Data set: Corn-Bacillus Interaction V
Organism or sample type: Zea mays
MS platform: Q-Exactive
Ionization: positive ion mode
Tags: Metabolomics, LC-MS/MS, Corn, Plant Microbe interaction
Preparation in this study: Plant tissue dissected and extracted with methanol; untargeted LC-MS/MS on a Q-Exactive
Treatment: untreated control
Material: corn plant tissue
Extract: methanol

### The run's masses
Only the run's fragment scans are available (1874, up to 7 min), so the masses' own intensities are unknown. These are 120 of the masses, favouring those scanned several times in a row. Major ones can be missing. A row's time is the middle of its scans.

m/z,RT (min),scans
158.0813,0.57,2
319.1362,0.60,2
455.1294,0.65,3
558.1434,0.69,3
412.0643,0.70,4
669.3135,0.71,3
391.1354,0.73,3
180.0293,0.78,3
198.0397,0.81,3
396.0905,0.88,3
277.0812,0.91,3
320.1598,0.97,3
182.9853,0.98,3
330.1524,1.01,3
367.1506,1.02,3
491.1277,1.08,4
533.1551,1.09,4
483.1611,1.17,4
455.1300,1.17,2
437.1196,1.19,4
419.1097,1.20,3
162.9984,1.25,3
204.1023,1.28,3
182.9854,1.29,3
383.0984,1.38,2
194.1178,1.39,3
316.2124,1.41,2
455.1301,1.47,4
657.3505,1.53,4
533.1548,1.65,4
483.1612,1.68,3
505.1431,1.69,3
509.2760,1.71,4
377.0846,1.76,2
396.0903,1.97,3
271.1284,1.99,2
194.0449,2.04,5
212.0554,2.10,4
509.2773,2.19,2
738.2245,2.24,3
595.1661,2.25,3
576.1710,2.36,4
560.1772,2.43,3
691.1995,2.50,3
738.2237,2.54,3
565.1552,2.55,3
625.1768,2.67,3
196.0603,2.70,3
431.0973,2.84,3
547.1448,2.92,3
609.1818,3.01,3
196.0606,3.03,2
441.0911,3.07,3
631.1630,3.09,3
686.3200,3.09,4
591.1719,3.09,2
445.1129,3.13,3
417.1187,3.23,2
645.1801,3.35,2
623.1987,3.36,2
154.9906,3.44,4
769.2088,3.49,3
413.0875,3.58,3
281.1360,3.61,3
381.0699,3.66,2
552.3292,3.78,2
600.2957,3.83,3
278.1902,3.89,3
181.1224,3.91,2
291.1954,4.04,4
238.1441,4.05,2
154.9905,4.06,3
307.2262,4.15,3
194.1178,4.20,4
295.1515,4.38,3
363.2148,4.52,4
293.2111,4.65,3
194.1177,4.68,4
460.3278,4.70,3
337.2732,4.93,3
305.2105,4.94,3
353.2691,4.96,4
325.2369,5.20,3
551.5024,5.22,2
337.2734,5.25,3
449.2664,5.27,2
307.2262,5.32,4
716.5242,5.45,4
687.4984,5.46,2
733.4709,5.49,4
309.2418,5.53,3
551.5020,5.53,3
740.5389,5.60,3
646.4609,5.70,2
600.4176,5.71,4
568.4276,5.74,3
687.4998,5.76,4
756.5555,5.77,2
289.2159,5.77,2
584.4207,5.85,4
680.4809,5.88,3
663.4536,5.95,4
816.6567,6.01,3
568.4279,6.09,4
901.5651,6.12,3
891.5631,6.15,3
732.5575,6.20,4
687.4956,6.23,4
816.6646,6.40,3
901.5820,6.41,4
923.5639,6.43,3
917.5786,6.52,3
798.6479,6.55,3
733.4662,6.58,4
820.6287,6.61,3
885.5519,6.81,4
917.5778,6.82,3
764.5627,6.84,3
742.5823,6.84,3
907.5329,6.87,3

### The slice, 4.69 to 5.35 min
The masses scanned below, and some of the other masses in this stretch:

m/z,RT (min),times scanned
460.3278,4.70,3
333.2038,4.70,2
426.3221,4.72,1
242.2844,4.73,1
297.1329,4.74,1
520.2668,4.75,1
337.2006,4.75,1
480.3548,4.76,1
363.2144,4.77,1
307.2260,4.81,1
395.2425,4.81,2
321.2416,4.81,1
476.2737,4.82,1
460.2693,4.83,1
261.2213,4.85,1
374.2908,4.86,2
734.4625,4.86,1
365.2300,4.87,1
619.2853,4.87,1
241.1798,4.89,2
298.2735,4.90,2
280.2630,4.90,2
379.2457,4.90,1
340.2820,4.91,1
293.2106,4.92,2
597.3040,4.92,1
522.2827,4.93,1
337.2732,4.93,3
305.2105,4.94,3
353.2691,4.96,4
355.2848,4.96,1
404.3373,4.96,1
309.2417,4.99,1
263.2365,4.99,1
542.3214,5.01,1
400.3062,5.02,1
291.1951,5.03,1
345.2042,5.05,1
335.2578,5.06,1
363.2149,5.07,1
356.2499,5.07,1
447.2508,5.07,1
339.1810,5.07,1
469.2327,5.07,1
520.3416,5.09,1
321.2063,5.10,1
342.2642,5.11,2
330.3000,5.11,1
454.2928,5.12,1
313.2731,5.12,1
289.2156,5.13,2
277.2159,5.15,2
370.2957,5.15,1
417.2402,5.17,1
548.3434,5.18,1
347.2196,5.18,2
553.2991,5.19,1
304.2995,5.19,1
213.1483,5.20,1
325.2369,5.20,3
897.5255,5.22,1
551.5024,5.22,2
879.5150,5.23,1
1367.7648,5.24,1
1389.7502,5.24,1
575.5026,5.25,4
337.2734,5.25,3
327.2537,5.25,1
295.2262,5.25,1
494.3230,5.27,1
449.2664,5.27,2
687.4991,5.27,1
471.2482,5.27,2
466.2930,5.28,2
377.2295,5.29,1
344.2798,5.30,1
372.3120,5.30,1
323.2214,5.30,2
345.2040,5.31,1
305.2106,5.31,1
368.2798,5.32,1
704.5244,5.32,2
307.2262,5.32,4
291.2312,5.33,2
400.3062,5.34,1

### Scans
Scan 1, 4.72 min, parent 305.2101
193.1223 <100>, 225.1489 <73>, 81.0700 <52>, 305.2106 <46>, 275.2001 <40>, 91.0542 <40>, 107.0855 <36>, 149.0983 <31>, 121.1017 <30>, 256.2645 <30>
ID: Ion formula C19H29O3+; adduct and structure open.
Assigned peaks: 305.2106 precursor; 275.2001 C18H27O2+; 225.1489 C13H21O3+; 193.1223 C12H17O2+; 121.1017 C9H13+; 107.0855 C8H11+; 91.0542 C7H7+; 81.0700 C6H9+

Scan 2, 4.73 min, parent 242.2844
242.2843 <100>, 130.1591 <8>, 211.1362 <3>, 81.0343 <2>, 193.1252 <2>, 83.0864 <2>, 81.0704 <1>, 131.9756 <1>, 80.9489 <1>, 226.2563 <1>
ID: Ion formula C16H36N+; adduct and structure open. Class: Organonitrogen compounds.
Assigned peaks: 242.2843 precursor; 130.1591 C8H20N+; 83.0864 C6H11+

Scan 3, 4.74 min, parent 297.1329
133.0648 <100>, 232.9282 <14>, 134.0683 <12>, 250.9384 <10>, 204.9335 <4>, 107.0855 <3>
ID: Ion C15H21O6+, likely [M+H]+ of C15H20O6; structure open.
Assigned peaks: 133.0648 C9H9O+

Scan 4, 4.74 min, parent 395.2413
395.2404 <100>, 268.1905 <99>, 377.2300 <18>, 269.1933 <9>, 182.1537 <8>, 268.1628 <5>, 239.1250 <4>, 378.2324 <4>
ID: Best ion formula, uncertain: C20H36NaO6+. A better scan would help confirm this.

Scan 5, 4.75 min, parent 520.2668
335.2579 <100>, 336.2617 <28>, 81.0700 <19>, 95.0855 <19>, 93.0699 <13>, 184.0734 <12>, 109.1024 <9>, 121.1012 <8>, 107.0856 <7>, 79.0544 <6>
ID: Ion C24H43NO9P+, likely [M+H]+ of C24H42NO9P; structure open. Class: Glycerophospholipids.
Assigned peaks: 335.2579 C21H35O3+; 184.0734 C5H15NO4P+; 121.1012 C9H13+; 107.0856 C8H11+; 95.0855 C7H11+; 93.0699 C7H9+; 81.0700 C6H9+; 79.0544 C6H7+

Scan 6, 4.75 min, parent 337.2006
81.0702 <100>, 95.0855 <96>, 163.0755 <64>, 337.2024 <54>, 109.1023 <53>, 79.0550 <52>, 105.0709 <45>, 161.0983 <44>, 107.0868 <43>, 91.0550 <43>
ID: Best formula C19H28O5 as [M+H]+; not identified further.
Assigned peaks: 337.2024 precursor; 163.0755 C10H11O2+; 109.1023 C8H13+; 105.0709 C8H9+; 95.0855 C7H11+; 91.0550 C7H7+; 81.0702 C6H9+; 79.0550 C6H7+

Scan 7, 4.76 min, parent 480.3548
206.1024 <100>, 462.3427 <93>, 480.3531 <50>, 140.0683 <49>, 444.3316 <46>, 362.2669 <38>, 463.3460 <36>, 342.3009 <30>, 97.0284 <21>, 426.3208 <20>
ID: Ion C24H50NO8+, likely [M+H]+ of C24H49NO8; structure open.
Assigned peaks: 480.3531 precursor; 462.3427 C24H48NO7+; 444.3316 C24H46NO6+; 426.3208 C24H44NO5+; 342.3009 C20H40NO3+; 206.1024 C8H16NO5+; 97.0284 C5H5O2+

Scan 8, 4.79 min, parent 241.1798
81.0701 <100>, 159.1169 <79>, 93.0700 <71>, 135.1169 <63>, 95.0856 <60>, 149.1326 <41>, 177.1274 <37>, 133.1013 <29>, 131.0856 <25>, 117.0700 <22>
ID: Tentatively the lipid FA 12:2;O ethyl ester (C14H24O3, [M+H]+).
Assigned peaks: 177.1274 C12H17O+; 159.1169 C12H15+; 149.1326 C11H17+; 135.1169 C10H15+; 131.0856 C10H11+; 117.0700 C9H9+; 95.0856 C7H11+; 93.0700 C7H9+; 81.0701 C6H9+

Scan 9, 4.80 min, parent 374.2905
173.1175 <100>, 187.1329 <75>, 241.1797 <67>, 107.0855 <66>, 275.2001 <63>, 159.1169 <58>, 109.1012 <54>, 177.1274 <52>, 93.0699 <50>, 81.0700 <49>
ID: Ion C20H40NO5+, likely [M+NH4]+ of C20H36O5; structure open.
Assigned peaks: 275.2001 C18H27O2+; 241.1797 C14H25O3+; 187.1329 C10H19O3+; 177.1274 C12H17O+; 173.1175 C9H17O3+; 159.1169 C12H15+; 109.1012 C8H13+; 107.0855 C8H11+; 93.0699 C7H9+; 81.0700 C6H9+

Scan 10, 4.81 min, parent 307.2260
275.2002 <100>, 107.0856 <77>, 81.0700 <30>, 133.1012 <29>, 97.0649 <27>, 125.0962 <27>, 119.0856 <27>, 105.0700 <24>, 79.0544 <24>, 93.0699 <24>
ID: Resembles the [M+H-2H2O]+ spectrum of FA 18:2;O3 (m/z 293.2111); the precursor differs by +CH2. That gives C19H31O3+. Probably one more CH2 (methylated form or homolog); the site is not known. The link is tentative.
Assigned peaks: 275.2002 C18H27O2+; 133.1012 C10H13+; 125.0962 C8H13O+; 119.0856 C9H11+; 107.0856 C8H11+; 105.0700 C8H9+; 97.0649 C6H9O+; 93.0699 C7H9+; 81.0700 C6H9+; 79.0544 C6H7+

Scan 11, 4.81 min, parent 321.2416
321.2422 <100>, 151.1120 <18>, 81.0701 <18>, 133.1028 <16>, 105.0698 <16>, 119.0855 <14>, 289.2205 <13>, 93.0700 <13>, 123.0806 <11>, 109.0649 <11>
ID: Appears at about the same time as scan 9, and the two masses fit one molecule, C20H36O5, as [M+NH4]+ there and [M+H-2H2O]+ here. That would make the ion C20H33O3+.
Assigned peaks: 321.2422 precursor; 151.1120 C10H15O+; 123.0806 C8H11O+; 119.0855 C9H11+; 109.0649 C7H9O+; 105.0698 C8H9+; 93.0700 C7H9+; 81.0701 C6H9+

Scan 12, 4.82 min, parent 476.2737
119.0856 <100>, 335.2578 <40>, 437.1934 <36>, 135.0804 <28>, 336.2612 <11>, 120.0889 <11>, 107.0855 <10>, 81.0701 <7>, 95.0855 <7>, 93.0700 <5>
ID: Ion formula C23H43NO7P+; adduct and structure open. Class: Glycerophospholipids.
Assigned peaks: 335.2578 C21H35O3+; 135.0804 C9H11O+; 119.0856 C9H11+; 107.0855 C8H11+; 95.0855 C7H11+; 93.0700 C7H9+; 81.0701 C6H9+

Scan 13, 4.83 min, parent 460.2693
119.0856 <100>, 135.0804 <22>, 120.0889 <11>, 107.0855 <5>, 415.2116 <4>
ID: Ion C26H38NO6+, likely [M+NH4]+ of C26H34O6; structure open. A better scan would help confirm this.
Assigned peaks: 415.2116 C24H31O6+; 135.0804 C9H11O+; 119.0856 C9H11+; 107.0855 C8H11+

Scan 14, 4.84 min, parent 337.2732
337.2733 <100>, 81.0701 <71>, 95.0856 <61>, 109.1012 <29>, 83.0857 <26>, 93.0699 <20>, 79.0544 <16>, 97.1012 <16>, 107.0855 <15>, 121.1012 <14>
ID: Tentatively the lipid MG 18:2 (C21H38O4, [M+H-H2O]+).
Assigned peaks: 337.2733 precursor; 121.1012 C9H13+; 109.1012 C8H13+; 107.0855 C8H11+; 97.1012 C7H13+; 95.0856 C7H11+; 93.0699 C7H9+; 83.0857 C6H11+; 81.0701 C6H9+; 79.0544 C6H7+

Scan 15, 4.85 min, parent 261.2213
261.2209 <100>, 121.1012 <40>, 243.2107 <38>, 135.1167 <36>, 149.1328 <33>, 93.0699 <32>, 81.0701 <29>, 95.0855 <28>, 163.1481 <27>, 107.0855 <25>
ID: Ion formula C18H29O+; adduct and structure open. Class: Fatty Acyls.
Assigned peaks: 261.2209 precursor; 243.2107 C18H27+; 163.1481 C12H19+; 149.1328 C11H17+; 135.1167 C10H15+; 121.1012 C9H13+; 107.0855 C8H11+; 95.0855 C7H11+; 93.0699 C7H9+; 81.0701 C6H9+

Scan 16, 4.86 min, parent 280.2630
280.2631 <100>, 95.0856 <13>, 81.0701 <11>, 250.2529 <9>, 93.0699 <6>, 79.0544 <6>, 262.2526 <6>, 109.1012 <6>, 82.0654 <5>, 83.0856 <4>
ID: Ion formula C18H34NO+; adduct and structure open.
Assigned peaks: 280.2631 precursor; 262.2526 C18H32N+; 250.2529 C17H32N+; 109.1012 C8H13+; 95.0856 C7H11+; 93.0699 C7H9+; 83.0856 C6H11+; 82.0654 C5H8N+; 81.0701 C6H9+; 79.0544 C6H7+

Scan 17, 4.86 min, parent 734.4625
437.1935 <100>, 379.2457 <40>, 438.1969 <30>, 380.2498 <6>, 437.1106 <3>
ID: Formula candidates: C37H69NO11P+, score 0.09. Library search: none.

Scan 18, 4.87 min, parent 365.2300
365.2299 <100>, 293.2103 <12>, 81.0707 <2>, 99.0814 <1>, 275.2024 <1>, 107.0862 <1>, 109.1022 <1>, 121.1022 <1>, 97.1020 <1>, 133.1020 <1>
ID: Ion C19H34NaO5+, likely [M+Na]+ of C19H34O5; structure open. This ion alone may not settle the call.
Assigned peaks: 365.2299 precursor; 275.2024 C18H27O2+; 133.1020 C10H13+; 121.1022 C9H13+; 109.1022 C8H13+; 107.0862 C8H11+; 99.0814 C6H11O+; 97.1020 C7H13+; 81.0707 C6H9+

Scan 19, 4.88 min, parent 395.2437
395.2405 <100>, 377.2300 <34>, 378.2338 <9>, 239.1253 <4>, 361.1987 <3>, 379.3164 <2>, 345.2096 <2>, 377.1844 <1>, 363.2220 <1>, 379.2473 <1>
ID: Best ion formula, uncertain: C20H36NaO6+.
Structure candidates for C20H36O6 [M+Na]+, most likely first: 13,14-Dihydro-19R-hydroxy-PGE1, CC(O)CCCC(O)CCC1C(O)CC(=O)C1CCCCCCC(=O)O (0.06); TXB1, CCCCCC(O)C=CC1OC(O)CC(O)C1CCCCCCC(=O)O (0.04); something else (0.90)
Assigned peaks: 395.2405 precursor; 377.2300 C20H34NaO5+; 239.1253 C11H20NaO4+

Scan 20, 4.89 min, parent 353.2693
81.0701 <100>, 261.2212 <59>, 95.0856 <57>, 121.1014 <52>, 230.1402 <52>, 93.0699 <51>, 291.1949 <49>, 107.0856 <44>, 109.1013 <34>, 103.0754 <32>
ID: Tentatively the lipid MG 18:3 (C21H36O4, [M+H]+).
Assigned peaks: 291.1949 C18H27O3+; 261.2212 C18H29O+; 121.1014 C9H13+; 109.1013 C8H13+; 107.0856 C8H11+; 103.0754 C5H11O2+; 95.0856 C7H11+; 93.0699 C7H9+; 81.0701 C6H9+

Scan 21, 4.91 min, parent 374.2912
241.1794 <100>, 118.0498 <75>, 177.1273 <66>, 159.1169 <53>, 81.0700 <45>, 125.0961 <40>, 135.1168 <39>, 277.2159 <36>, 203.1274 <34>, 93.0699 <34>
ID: Best ion formula, uncertain: C20H40NO5+. A better scan would help confirm this.
Assigned peaks: 277.2159 C18H29O2+; 241.1794 C14H25O3+; 203.1274 C10H19O4+; 177.1273 C12H17O+; 159.1169 C12H15+; 135.1168 C10H15+; 125.0961 C8H13O+; 93.0699 C7H9+; 81.0700 C6H9+

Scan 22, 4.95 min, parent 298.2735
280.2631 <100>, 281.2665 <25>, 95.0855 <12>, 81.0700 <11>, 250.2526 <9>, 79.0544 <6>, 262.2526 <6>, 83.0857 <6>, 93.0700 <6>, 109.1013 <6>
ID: Tentatively the lipid SPB 18:2;O2 (C18H35NO2, [M+H]+).
Assigned peaks: 280.2631 C18H34NO+; 262.2526 C18H32N+; 250.2526 C17H32N+; 109.1013 C8H13+; 95.0855 C7H11+; 93.0700 C7H9+; 83.0857 C6H11+; 81.0700 C6H9+; 79.0544 C6H7+

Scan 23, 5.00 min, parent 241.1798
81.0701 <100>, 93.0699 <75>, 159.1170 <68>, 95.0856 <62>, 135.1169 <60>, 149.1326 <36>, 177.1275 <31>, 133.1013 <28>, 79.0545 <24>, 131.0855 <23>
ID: Tentatively the lipid FA 12:2;O ethyl ester (C14H24O3, [M+H]+).
Assigned peaks: 177.1275 C12H17O+; 159.1170 C12H15+; 149.1326 C11H17+; 135.1169 C10H15+; 131.0855 C10H11+; 95.0856 C7H11+; 93.0699 C7H9+; 81.0701 C6H9+; 79.0545 C6H7+

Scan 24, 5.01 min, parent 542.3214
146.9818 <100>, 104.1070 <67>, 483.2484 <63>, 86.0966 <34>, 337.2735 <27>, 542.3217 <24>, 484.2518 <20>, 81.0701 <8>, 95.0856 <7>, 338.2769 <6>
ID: Ion formula C26H50NNaO7P+; adduct and structure open. Class: Glycerophospholipids.
Assigned peaks: 542.3217 precursor; 483.2484 C23H41NaO7P+; 146.9818 C2H5NaO4P+; 104.1070 C5H14NO+; 95.0856 C7H11+; 86.0966 C5H12N+; 81.0701 C6H9+

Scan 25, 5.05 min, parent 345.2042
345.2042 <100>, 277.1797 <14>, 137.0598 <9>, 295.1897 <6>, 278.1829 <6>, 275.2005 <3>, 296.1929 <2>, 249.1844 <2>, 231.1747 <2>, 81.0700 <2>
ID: Ion C19H30NaO4+, likely [M+Na]+ of C19H30O4; structure open.
Assigned peaks: 345.2042 precursor; 277.1797 C17H25O3+; 275.2005 C18H27O2+; 249.1844 C16H25O2+; 231.1747 C16H23O+; 137.0598 C8H9O2+; 81.0700 C6H9+

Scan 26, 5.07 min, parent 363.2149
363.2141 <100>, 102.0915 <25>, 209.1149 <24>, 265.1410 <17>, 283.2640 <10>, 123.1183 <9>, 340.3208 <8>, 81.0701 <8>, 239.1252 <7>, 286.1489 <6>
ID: Best ion formula, uncertain: C19H32NaO5+. A better scan would help confirm this.

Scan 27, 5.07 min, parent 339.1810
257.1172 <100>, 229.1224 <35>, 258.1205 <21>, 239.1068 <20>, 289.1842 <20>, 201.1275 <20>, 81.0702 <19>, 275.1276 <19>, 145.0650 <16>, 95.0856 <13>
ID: Best ion formula, uncertain: C18H27O6+.
Assigned peaks: 275.1276 C16H19O4+; 257.1172 C16H17O3+; 239.1068 C16H15O2+; 229.1224 C15H17O2+; 201.1275 C14H17O+; 145.0650 C10H9O+; 95.0856 C7H11+; 81.0702 C6H9+

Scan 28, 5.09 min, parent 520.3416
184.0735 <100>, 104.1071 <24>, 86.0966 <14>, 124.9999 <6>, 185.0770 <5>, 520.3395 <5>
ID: Fragments are those of a lysophosphatidylcholine. Mass fits LPC 18:2, C26H50NO7P, as [M+H]+. The chain is known only by its carbons and double bonds.
Assigned peaks: 520.3395 precursor; 184.0735 C5H15NO4P+; 124.9999 C2H6O4P+; 104.1071 C5H14NO+; 86.0966 C5H12N+

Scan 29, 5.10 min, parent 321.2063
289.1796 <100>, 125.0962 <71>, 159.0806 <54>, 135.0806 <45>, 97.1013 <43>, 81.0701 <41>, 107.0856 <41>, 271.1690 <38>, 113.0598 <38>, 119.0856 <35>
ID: Ion C19H29O4+, likely [M+H]+ of C19H28O4; structure open.
Assigned peaks: 289.1796 C18H25O3+; 271.1690 C18H23O2+; 159.0806 C11H11O+; 135.0806 C9H11O+; 125.0962 C8H13O+; 119.0856 C9H11+; 113.0598 C6H9O2+; 107.0856 C8H11+; 97.1013 C7H13+; 81.0701 C6H9+

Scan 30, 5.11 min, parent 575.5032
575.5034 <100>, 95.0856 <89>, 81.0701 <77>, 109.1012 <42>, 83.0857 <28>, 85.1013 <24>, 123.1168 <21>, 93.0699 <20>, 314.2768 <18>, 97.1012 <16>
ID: Best ion formula, uncertain: C37H67O4+. A better scan would help confirm this.
Assigned peaks: 575.5034 precursor; 123.1168 C9H15+; 109.1012 C8H13+; 97.1012 C7H13+; 95.0856 C7H11+; 93.0699 C7H9+; 85.1013 C6H13+; 83.0857 C6H11+; 81.0701 C6H9+

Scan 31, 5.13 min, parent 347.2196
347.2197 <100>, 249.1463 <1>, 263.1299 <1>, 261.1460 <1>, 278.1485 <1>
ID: Ion C19H32NaO4+, likely [M+Na]+ of C19H32O4; structure open.
Assigned peaks: 347.2197 precursor; 261.1460 C14H22NaO3+; 249.1463 C13H22NaO3+

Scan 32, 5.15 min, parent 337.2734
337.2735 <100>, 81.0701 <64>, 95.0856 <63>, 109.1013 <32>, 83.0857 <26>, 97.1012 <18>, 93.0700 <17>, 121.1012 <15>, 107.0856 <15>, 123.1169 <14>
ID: Tentatively the lipid MG 18:2 (C21H38O4, [M+H-H2O]+).
Assigned peaks: 337.2735 precursor; 123.1169 C9H15+; 121.1012 C9H13+; 109.1013 C8H13+; 107.0856 C8H11+; 97.1012 C7H13+; 95.0856 C7H11+; 93.0700 C7H9+; 83.0857 C6H11+; 81.0701 C6H9+

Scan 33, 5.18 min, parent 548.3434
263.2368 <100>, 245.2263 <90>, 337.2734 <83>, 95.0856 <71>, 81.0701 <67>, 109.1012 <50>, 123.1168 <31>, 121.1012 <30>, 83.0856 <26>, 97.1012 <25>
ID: Ion C27H50NO10+, likely [M+NH4]+ of C27H46O10; structure open. Class: Fatty Acyls.
Assigned peaks: 337.2734 C21H37O3+; 263.2368 C18H31O+; 245.2263 C18H29+; 123.1168 C9H15+; 121.1012 C9H13+; 109.1012 C8H13+; 97.1012 C7H13+; 95.0856 C7H11+; 83.0856 C6H11+; 81.0701 C6H9+

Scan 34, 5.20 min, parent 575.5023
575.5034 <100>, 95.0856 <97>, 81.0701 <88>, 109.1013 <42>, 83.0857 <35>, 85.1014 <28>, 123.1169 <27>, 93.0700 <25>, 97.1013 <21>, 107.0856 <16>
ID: Best ion formula, uncertain: C37H67O4+. This spectrum alone may not be enough to confirm it.
Assigned peaks: 575.5034 precursor; 123.1169 C9H15+; 109.1013 C8H13+; 107.0856 C8H11+; 97.1013 C7H13+; 95.0856 C7H11+; 93.0700 C7H9+; 85.1014 C6H13+; 83.0857 C6H11+; 81.0701 C6H9+

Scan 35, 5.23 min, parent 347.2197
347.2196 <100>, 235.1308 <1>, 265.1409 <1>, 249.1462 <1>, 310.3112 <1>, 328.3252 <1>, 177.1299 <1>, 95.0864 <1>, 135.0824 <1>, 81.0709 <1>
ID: Ion C19H32NaO4+, likely [M+Na]+ of C19H32O4; structure open.
Assigned peaks: 347.2196 precursor; 265.1409 C13H22NaO4+; 249.1462 C13H22NaO3+; 235.1308 C12H20NaO3+; 95.0864 C7H11+; 81.0709 C6H9+

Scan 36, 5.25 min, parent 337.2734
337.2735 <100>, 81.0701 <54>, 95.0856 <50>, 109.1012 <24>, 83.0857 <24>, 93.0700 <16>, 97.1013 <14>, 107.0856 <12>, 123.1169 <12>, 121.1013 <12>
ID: Tentatively the lipid MG 18:2 (C21H38O4, [M+H-H2O]+).
Assigned peaks: 337.2735 precursor; 123.1169 C9H15+; 121.1013 C9H13+; 109.1012 C8H13+; 107.0856 C8H11+; 97.1013 C7H13+; 95.0856 C7H11+; 93.0700 C7H9+; 83.0857 C6H11+; 81.0701 C6H9+

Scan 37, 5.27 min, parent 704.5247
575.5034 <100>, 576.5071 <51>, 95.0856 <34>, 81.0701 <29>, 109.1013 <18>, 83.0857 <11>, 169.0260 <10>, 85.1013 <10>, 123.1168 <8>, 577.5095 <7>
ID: Tentatively CCCCCC=CCC=CCCCCCCCC(=O)OC(COC(=O)CCCCCCCCCCCCCCC)COP(=O)(O)OC or a related isomer (C38H71O8P, [M+NH4]+). Class: Glycerophospholipids.
Assigned peaks: 575.5034 C37H67O4+; 169.0260 C4H10O5P+; 123.1168 C9H15+; 109.1013 C8H13+; 95.0856 C7H11+; 85.1013 C6H13+; 83.0857 C6H11+; 81.0701 C6H9+

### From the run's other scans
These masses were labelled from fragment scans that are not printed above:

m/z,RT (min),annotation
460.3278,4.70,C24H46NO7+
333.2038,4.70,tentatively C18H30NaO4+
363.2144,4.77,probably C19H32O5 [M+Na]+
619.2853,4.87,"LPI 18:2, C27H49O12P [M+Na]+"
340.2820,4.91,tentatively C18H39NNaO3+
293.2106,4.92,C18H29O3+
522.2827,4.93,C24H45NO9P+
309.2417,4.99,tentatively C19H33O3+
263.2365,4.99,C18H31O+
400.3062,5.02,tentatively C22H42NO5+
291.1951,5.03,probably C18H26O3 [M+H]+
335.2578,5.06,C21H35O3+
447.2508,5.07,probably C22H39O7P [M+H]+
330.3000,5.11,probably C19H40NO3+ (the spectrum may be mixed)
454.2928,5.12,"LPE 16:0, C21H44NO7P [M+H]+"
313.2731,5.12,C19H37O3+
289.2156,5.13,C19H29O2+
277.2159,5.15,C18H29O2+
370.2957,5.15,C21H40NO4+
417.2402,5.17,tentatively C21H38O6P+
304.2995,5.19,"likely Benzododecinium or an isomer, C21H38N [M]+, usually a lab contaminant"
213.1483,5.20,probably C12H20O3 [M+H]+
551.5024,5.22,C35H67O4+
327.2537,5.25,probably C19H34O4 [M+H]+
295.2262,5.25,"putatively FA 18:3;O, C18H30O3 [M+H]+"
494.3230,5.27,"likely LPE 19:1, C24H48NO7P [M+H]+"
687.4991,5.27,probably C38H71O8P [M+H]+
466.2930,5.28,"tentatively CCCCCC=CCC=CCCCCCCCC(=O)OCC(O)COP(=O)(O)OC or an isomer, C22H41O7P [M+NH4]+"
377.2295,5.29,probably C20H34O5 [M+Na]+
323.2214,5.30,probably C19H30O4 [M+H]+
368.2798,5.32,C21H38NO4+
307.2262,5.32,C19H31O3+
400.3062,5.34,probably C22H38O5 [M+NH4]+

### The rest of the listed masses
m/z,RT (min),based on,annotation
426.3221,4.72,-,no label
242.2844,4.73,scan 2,C16H36N+
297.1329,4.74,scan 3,probably C15H20O6 [M+H]+
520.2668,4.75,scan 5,probably C24H42NO9P [M+H]+
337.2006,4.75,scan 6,probably C19H28O5 [M+H]+
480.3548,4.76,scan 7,probably C24H49NO8 [M+H]+
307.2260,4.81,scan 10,C19H31O3+
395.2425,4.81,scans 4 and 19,tentatively C20H36NaO6+
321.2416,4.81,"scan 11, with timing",probably [M+H-2H2O]+ of the molecule that gives 374.2908 (C20H36O5)
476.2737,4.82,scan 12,C23H43NO7P+
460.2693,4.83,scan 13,probably C26H34O6 [M+NH4]+
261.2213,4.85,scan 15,C18H29O+
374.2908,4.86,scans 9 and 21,probably C20H36O5 [M+NH4]+
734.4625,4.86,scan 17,no label
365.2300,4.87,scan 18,probably C19H34O5 [M+Na]+
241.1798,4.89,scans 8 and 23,"tentatively FA 12:2;O ethyl ester, C14H24O3 [M+H]+"
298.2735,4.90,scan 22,"tentatively SPB 18:2;O2, C18H35NO2 [M+H]+"
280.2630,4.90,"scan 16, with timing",probably [M+H-H2O]+ of the molecule that gives 298.2735 (tentatively SPB 18:2;O2)
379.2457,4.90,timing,probably [M+Na]+ of the molecule that gives 374.2908 (C20H36O5)
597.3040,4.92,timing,probably [M+H]+ of the molecule that gives 619.2853 (LPI 18:2)
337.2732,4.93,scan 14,"tentatively MG 18:2, C21H38O4 [M+H-H2O]+"
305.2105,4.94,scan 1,C19H29O3+
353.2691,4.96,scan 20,"tentatively MG 18:3, C21H36O4 [M+H]+"
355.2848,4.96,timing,probably [M+H]+ of the molecule that gives 337.2732 (tentatively MG 18:2)
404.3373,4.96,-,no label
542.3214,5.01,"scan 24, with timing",probably [M+Na]+ of the molecule that gives 520.3416 (LPC 18:2)
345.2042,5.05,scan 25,probably C19H30O4 [M+Na]+
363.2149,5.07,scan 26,tentatively C19H32NaO5+
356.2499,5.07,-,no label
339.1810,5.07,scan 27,tentatively C18H27O6+
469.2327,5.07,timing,probably [M+Na]+ of the molecule that gives 447.2508 (C22H39O7P)
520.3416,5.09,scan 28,"LPC 18:2, C26H50NO7P [M+H]+"
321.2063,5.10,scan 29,probably C19H28O4 [M+H]+
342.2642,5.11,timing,probably [M+NH4]+ of the molecule that gives 347.2196 (C19H32O4)
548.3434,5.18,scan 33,probably C27H46O10 [M+NH4]+
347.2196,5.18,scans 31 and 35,probably C19H32O4 [M+Na]+
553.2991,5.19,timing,probably [M+Na]+ of the molecule that gives 548.3434 (C27H46O10)
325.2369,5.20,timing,probably [M+H]+ of the molecule that gives 347.2196 (C19H32O4)
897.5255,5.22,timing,probably [2M+H]+ of the molecule that gives 466.2930 (tentatively CCCCCC=CCC=CCCCCCCCC(=O)OCC(O)COP(=O)(O)OC or an isomer)
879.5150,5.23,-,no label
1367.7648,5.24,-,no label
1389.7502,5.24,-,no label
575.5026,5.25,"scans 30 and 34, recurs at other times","tentatively C37H67O4+ (perhaps background, or a peak's tail)"
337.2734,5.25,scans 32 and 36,"tentatively MG 18:2, C21H38O4 [M+H-H2O]+"
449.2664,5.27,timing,probably [M+H]+ of the molecule that gives 466.2930 (tentatively CCCCCC=CCC=CCCCCCCCC(=O)OCC(O)COP(=O)(O)OC or an isomer)
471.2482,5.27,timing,probably [M+Na]+ of the molecule that gives 466.2930 (tentatively CCCCCC=CCC=CCCCCCCCC(=O)OCC(O)COP(=O)(O)OC or an isomer)
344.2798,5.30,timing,probably [M+NH4]+ of the molecule that gives 327.2537 (C19H34O4)
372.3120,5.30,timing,probably [M+NH4]+ of the molecule that gives 337.2734 (tentatively MG 18:2)
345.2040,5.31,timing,probably [M+Na]+ of the molecule that gives 323.2214 (C19H30O4)
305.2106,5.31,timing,probably [M+H-H2O]+ of the molecule that gives 323.2214 (C19H30O4)
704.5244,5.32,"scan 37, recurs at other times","tentatively CCCCCC=CCC=CCCCCCCCC(=O)OC(COC(=O)CCCCCCCCCCCCCCC)COP(=O)(O)OC or an isomer, C38H71O8P [M+NH4]+ (perhaps background, or a peak's tail)"
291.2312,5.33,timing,probably [M+H-2H2O]+ of the molecule that gives 327.2537 (C19H34O4)

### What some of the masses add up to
- At 4.86 min, 3 masses probably come from one molecule, C20H36O5: 374.2908 [M+NH4]+, 379.2457 [M+Na]+ and 321.2416 [M+H-2H2O]+.
- At 4.87 min, 2 masses probably come from one molecule, LPI 18:2 (C27H49O12P): 619.2853 [M+Na]+ and 597.3040 [M+H]+.
- At 4.90 min, 2 masses probably come from one molecule, tentatively SPB 18:2;O2 (C18H35NO2): 298.2735 [M+H]+ and 280.2630 [M+H-H2O]+.
- At 4.93 min, 2 masses probably come from one molecule, tentatively MG 18:2 (C21H38O4): 337.2732 [M+H-H2O]+ and 355.2848 [M+H]+.
- At 5.07 min, 2 masses probably come from one molecule, C22H39O7P: 447.2508 [M+H]+ and 469.2327 [M+Na]+.
- At 5.09 min, 2 masses probably come from one molecule, LPC 18:2 (C26H50NO7P): 520.3416 [M+H]+ and 542.3214 [M+Na]+.
- At 5.18 min, 2 masses probably come from one molecule, C27H46O10: 548.3434 [M+NH4]+ and 553.2991 [M+Na]+.
- At 5.18 min, 3 masses probably come from one molecule, C19H32O4: 347.2196 [M+Na]+, 325.2369 [M+H]+ and 342.2642 [M+NH4]+.
- At 5.25 min, 2 masses probably come from one molecule, tentatively MG 18:2 (C21H38O4): 337.2734 [M+H-H2O]+ and 372.3120 [M+NH4]+.
- At 5.25 min, 3 masses probably come from one molecule, C19H34O4: 327.2537 [M+H]+, 344.2798 [M+NH4]+ and 291.2312 [M+H-2H2O]+.
- At 5.28 min, 4 masses probably come from one molecule, tentatively CCCCCC=CCC=CCCCCCCCC(=O)OCC(O)COP(=O)(O)OC or an isomer (C22H41O7P): 466.2930 [M+NH4]+, 449.2664 [M+H]+, 471.2482 [M+Na]+ and 897.5255 [2M+H]+.
- At 5.30 min, 3 masses probably come from one molecule, C19H30O4: 323.2214 [M+H]+, 345.2040 [M+Na]+ and 305.2106 [M+H-H2O]+.